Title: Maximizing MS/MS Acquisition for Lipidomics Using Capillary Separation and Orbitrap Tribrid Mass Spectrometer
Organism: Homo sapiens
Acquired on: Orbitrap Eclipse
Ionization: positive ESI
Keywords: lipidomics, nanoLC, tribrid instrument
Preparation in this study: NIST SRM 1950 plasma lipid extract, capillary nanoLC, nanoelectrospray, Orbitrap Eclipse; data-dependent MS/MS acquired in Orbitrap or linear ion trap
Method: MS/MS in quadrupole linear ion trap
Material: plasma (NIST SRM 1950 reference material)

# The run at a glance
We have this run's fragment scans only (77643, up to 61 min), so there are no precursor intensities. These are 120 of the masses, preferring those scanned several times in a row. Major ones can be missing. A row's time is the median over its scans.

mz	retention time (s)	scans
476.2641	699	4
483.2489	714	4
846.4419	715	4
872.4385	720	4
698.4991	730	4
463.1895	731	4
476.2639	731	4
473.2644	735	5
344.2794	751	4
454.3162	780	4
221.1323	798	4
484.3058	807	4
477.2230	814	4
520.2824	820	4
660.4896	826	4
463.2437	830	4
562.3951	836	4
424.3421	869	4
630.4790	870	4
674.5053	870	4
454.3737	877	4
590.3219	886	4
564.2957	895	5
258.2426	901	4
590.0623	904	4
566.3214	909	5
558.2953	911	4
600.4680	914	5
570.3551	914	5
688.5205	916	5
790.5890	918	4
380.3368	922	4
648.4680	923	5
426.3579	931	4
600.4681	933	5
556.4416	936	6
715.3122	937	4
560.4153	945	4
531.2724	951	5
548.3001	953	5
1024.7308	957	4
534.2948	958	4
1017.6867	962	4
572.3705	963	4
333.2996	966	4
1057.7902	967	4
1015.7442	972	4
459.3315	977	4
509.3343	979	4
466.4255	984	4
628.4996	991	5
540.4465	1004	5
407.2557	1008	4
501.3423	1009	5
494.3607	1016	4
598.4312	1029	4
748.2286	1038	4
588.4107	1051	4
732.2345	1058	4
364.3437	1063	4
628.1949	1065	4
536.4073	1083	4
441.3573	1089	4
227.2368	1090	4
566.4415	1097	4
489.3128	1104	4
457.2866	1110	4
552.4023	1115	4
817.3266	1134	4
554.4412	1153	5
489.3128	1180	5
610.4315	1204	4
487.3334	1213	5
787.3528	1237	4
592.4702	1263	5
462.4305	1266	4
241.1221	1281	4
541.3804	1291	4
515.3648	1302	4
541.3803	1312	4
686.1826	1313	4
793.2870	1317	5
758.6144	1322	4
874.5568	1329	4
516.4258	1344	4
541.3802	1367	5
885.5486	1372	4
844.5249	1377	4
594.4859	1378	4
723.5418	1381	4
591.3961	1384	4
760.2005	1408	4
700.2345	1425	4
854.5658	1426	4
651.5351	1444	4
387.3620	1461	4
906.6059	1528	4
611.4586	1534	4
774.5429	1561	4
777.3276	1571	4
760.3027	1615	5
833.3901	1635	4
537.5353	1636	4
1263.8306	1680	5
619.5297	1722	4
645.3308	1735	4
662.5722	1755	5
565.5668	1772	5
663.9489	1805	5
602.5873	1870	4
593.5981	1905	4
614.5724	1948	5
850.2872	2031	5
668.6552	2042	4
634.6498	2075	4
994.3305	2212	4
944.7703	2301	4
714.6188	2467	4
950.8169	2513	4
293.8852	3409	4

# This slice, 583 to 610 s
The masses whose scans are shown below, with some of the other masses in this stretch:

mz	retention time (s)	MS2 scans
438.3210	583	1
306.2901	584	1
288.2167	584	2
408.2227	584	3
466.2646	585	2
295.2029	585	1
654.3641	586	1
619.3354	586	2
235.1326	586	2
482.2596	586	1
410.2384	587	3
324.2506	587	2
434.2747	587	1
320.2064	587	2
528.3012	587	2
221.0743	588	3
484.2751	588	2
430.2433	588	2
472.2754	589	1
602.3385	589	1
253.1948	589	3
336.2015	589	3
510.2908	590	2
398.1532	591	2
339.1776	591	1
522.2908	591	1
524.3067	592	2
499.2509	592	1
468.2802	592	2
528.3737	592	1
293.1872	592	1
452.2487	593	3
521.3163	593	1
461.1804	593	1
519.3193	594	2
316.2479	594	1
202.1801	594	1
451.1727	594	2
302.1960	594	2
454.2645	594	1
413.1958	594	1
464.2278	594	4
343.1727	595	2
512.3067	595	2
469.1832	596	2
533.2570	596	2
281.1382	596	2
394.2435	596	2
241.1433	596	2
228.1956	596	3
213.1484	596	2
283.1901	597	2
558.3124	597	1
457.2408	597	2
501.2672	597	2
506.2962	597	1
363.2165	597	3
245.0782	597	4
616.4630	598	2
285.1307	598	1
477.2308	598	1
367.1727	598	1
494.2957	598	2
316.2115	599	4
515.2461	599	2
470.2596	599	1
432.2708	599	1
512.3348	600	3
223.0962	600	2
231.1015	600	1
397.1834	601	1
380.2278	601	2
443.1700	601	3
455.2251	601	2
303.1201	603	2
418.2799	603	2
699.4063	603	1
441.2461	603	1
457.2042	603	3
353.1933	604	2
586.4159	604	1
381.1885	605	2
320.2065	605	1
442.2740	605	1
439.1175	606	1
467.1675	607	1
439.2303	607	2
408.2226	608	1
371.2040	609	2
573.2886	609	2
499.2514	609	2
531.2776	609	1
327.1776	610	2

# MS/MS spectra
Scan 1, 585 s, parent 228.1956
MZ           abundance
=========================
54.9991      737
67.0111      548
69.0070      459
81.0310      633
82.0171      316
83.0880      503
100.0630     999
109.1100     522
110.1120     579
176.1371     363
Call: Tentative composition C13H26NO2+. Some main peaks are unassigned, so the spectrum may be mixed.

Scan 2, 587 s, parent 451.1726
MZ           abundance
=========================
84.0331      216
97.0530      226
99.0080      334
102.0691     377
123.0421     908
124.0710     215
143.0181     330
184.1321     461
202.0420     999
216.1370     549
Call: Tentative composition C24H28NaO7+. Another ion of the same compound would help confirm this.

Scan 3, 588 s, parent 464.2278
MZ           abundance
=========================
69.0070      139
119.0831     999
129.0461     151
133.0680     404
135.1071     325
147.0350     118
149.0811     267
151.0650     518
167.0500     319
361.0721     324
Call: Ion formula C24H34NO8+; adduct and structure open. A better scan would help confirm this. Some main peaks are unassigned, so the spectrum may be mixed.

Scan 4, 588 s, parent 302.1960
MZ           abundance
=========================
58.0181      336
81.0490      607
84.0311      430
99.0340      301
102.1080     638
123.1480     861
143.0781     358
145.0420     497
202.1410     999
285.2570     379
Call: Tentative composition C15H28NO5+. A better scan would help confirm this. Some main peaks are unassigned, so the spectrum may be mixed.

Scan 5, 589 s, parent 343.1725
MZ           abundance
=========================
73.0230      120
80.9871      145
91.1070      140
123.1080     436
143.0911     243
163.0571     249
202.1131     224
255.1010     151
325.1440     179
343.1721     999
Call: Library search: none. No formula scored well.

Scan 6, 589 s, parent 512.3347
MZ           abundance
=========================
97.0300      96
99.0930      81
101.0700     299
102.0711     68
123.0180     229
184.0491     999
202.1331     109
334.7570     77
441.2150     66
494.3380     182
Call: Tentative composition C24H51NO8P+. A better scan would help confirm this.

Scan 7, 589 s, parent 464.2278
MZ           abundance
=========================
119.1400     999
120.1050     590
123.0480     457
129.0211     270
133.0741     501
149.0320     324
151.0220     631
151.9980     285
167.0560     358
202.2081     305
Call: Ion formula C24H34NO8+; adduct and structure open. A better scan would help confirm this. Some main peaks are unassigned, so the spectrum may be mixed.

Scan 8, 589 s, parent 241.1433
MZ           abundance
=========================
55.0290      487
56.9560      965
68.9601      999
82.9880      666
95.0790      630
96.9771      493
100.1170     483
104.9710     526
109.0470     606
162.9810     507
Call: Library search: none. No formula scored well.

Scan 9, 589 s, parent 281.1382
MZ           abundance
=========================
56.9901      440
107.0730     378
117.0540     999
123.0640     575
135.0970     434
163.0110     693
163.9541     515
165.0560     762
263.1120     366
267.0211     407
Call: Tentative composition C15H21O5+.

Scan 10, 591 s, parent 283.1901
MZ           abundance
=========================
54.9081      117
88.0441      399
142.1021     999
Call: Tentative composition C16H27O4+. Another ion of the same compound would help confirm this. Some main peaks are unassigned, so the spectrum may be mixed.

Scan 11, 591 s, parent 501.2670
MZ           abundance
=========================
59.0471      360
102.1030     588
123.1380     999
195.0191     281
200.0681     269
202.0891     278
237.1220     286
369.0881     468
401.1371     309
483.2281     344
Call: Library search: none. No formula scored well.

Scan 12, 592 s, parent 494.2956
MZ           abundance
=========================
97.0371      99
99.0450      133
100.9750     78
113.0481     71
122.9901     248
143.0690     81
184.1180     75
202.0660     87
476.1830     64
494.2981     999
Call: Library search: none. No formula scored well.

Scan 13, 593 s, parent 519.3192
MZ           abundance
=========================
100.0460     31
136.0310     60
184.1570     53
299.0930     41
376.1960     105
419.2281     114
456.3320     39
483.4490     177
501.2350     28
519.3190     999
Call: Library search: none. No formula scored well.

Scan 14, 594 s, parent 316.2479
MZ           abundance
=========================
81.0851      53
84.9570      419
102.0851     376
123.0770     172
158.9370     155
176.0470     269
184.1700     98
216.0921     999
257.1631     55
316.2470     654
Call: Ion formula C17H34NO4+; adduct and structure open. A better scan would help confirm this. Some main peaks are unassigned, so the spectrum may be mixed.

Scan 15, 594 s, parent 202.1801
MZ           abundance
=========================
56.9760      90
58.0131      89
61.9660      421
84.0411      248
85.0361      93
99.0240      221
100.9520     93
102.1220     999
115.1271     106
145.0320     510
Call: Tentative composition C11H24NO2+. Some main peaks are unassigned, so the spectrum may be mixed.

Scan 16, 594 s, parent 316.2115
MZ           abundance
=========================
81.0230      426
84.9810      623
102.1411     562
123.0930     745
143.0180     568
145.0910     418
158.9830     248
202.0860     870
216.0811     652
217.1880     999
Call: Ion formula C16H30NO5+; adduct and structure open. A better scan would help confirm this. Some main peaks are unassigned, so the spectrum may be mixed.

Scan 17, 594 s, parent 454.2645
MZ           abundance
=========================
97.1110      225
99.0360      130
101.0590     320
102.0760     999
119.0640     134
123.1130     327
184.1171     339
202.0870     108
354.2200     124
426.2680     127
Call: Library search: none. No formula scored well. Precursor loses CO to 426.2680.

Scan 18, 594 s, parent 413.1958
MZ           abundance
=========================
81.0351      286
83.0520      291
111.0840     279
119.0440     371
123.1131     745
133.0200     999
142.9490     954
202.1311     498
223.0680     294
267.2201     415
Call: Ion formula C24H29O6+; adduct and structure open. Another ion of the same compound would help confirm this. Some main peaks are unassigned, so the spectrum may be mixed.

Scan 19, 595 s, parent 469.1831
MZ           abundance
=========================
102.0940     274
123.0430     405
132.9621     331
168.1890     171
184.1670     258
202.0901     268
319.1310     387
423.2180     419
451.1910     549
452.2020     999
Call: Tentative composition C24H30NaO8+.

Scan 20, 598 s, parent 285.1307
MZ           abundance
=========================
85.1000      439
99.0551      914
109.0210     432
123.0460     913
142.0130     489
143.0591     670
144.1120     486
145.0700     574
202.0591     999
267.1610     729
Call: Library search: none. No formula scored well. Precursor loses C2H8NO4P to 144.1120.

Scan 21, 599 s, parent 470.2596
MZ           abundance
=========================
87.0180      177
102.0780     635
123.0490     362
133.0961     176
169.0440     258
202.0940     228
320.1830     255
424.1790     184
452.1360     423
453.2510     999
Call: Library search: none. No formula scored well.

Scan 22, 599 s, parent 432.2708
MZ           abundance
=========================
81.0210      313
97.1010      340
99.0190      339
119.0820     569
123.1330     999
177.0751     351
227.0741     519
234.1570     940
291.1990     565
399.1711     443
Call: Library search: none. No formula scored well.

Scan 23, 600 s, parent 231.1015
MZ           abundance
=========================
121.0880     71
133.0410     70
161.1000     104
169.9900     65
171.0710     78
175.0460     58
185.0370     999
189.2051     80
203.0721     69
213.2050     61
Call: Ion formula C14H15O3+; adduct and structure open. A better scan would help confirm this. Some main peaks are unassigned, so the spectrum may be mixed.

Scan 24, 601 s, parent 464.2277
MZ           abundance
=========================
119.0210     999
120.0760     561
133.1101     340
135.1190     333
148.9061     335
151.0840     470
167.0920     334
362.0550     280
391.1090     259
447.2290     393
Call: Tentative composition C24H34NO8+. Some main peaks are unassigned, so the spectrum may be mixed.

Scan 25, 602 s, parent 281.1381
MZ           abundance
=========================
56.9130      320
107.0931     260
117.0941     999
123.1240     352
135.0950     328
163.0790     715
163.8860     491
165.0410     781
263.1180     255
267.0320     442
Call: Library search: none. No formula scored well.

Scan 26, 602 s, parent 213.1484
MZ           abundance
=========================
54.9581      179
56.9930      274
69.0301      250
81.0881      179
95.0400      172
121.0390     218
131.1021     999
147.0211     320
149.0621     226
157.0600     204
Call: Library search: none. No formula scored well.

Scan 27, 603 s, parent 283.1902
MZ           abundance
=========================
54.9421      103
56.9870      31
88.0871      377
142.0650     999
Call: Tentative composition C16H27O4+. Another ion of the same compound would help confirm this. Some main peaks are unassigned, so the spectrum may be mixed.

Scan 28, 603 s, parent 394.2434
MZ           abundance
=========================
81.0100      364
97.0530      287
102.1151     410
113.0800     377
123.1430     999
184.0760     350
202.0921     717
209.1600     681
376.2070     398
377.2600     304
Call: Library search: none. No formula scored well.

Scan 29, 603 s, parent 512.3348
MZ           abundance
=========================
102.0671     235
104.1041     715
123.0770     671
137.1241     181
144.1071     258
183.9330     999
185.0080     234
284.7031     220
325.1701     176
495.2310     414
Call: Tentative composition C24H51NO8P+. Some main peaks are unassigned, so the spectrum may be mixed.

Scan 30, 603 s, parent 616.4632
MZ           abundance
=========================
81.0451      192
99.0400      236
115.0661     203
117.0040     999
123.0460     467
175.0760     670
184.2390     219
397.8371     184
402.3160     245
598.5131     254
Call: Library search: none. No formula scored well.

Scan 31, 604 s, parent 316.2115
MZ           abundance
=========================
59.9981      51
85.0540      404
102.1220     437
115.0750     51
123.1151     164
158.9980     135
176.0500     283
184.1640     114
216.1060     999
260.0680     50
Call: Ion formula C16H30NO5+; adduct and structure open. A better scan would help confirm this. Some main peaks are unassigned, so the spectrum may be mixed.

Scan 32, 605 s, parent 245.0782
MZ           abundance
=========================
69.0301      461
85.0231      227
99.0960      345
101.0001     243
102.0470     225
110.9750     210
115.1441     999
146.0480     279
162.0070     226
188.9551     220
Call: Tentative composition C12H14NaO4+. Some main peaks are unassigned, so the spectrum may be mixed.

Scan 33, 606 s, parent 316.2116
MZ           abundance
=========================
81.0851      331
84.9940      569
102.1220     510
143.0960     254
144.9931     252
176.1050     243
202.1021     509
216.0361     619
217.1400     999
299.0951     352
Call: Ion formula C16H30NO5+; adduct and structure open. A better scan would help confirm this. Some main peaks are unassigned, so the spectrum may be mixed.

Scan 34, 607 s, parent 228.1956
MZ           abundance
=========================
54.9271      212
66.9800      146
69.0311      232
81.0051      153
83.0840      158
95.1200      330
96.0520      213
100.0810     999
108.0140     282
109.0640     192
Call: Tentative composition C13H26NO2+. Some main peaks are unassigned, so the spectrum may be mixed.

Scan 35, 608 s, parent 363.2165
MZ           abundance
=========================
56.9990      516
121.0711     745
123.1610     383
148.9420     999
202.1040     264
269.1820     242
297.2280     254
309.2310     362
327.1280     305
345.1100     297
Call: Ion formula C21H31O5+; adduct and structure open. A better scan would help confirm this. Some main peaks are unassigned, so the spectrum may be mixed.

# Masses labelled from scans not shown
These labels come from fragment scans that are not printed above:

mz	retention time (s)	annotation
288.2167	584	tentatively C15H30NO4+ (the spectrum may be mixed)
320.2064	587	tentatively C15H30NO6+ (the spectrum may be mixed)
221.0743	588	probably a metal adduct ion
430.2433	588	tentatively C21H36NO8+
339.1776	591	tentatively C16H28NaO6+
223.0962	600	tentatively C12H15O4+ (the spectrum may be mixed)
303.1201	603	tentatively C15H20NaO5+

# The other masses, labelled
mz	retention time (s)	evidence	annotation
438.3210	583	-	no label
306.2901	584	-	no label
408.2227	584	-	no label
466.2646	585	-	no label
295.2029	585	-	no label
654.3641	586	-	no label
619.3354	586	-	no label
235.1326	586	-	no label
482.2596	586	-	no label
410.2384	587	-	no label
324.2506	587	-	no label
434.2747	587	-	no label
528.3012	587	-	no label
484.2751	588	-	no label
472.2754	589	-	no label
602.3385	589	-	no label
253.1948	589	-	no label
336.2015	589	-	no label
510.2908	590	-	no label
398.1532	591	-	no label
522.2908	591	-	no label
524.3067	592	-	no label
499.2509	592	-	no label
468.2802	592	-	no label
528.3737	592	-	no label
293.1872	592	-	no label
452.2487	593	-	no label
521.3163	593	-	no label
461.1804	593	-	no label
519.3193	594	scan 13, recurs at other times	no label (perhaps background, or a peak's tail)
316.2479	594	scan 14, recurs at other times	probably C17H34NO4+ (the spectrum may be mixed) (perhaps background, or a peak's tail)
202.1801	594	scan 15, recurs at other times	tentatively C11H24NO2+ (the spectrum may be mixed) (perhaps background, or a peak's tail)
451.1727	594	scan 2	tentatively C24H28NaO7+
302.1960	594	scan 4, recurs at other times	tentatively C15H28NO5+ (the spectrum may be mixed) (perhaps background, or a peak's tail)
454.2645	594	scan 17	no label
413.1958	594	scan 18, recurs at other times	probably C24H29O6+ (the spectrum may be mixed) (perhaps background, or a peak's tail)
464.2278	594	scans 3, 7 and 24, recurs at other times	probably C24H34NO8+ (the spectrum may be mixed) (perhaps background, or a peak's tail)
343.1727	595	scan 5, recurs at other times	no label (perhaps background, or a peak's tail)
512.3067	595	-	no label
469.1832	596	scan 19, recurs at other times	tentatively C24H30NaO8+ (perhaps background, or a peak's tail)
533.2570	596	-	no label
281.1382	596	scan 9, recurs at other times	tentatively C15H21O5+ (perhaps background, or a peak's tail)
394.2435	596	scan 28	no label
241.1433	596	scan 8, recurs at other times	no label (perhaps background, or a peak's tail)
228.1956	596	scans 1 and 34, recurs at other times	tentatively C13H26NO2+ (the spectrum may be mixed) (perhaps background, or a peak's tail)
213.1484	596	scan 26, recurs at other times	no label (perhaps background, or a peak's tail)
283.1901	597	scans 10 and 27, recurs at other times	tentatively C16H27O4+ (the spectrum may be mixed) (perhaps background, or a peak's tail)
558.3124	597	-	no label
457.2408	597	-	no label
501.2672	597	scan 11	no label
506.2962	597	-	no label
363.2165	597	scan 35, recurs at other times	probably C21H31O5+ (the spectrum may be mixed) (perhaps background, or a peak's tail)
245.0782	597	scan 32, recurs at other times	tentatively C12H14NaO4+ (the spectrum may be mixed) (perhaps background, or a peak's tail)
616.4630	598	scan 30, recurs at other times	no label (perhaps background, or a peak's tail)
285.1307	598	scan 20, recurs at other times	no label (perhaps background, or a peak's tail)
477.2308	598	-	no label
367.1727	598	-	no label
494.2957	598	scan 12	no label
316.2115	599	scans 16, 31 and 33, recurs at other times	probably C16H30NO5+ (the spectrum may be mixed) (perhaps background, or a peak's tail)
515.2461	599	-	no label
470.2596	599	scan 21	no label
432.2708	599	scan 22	no label
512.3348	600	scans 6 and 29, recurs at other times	tentatively C24H51NO8P+ (perhaps background, or a peak's tail)
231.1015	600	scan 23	probably C14H15O3+ (the spectrum may be mixed)
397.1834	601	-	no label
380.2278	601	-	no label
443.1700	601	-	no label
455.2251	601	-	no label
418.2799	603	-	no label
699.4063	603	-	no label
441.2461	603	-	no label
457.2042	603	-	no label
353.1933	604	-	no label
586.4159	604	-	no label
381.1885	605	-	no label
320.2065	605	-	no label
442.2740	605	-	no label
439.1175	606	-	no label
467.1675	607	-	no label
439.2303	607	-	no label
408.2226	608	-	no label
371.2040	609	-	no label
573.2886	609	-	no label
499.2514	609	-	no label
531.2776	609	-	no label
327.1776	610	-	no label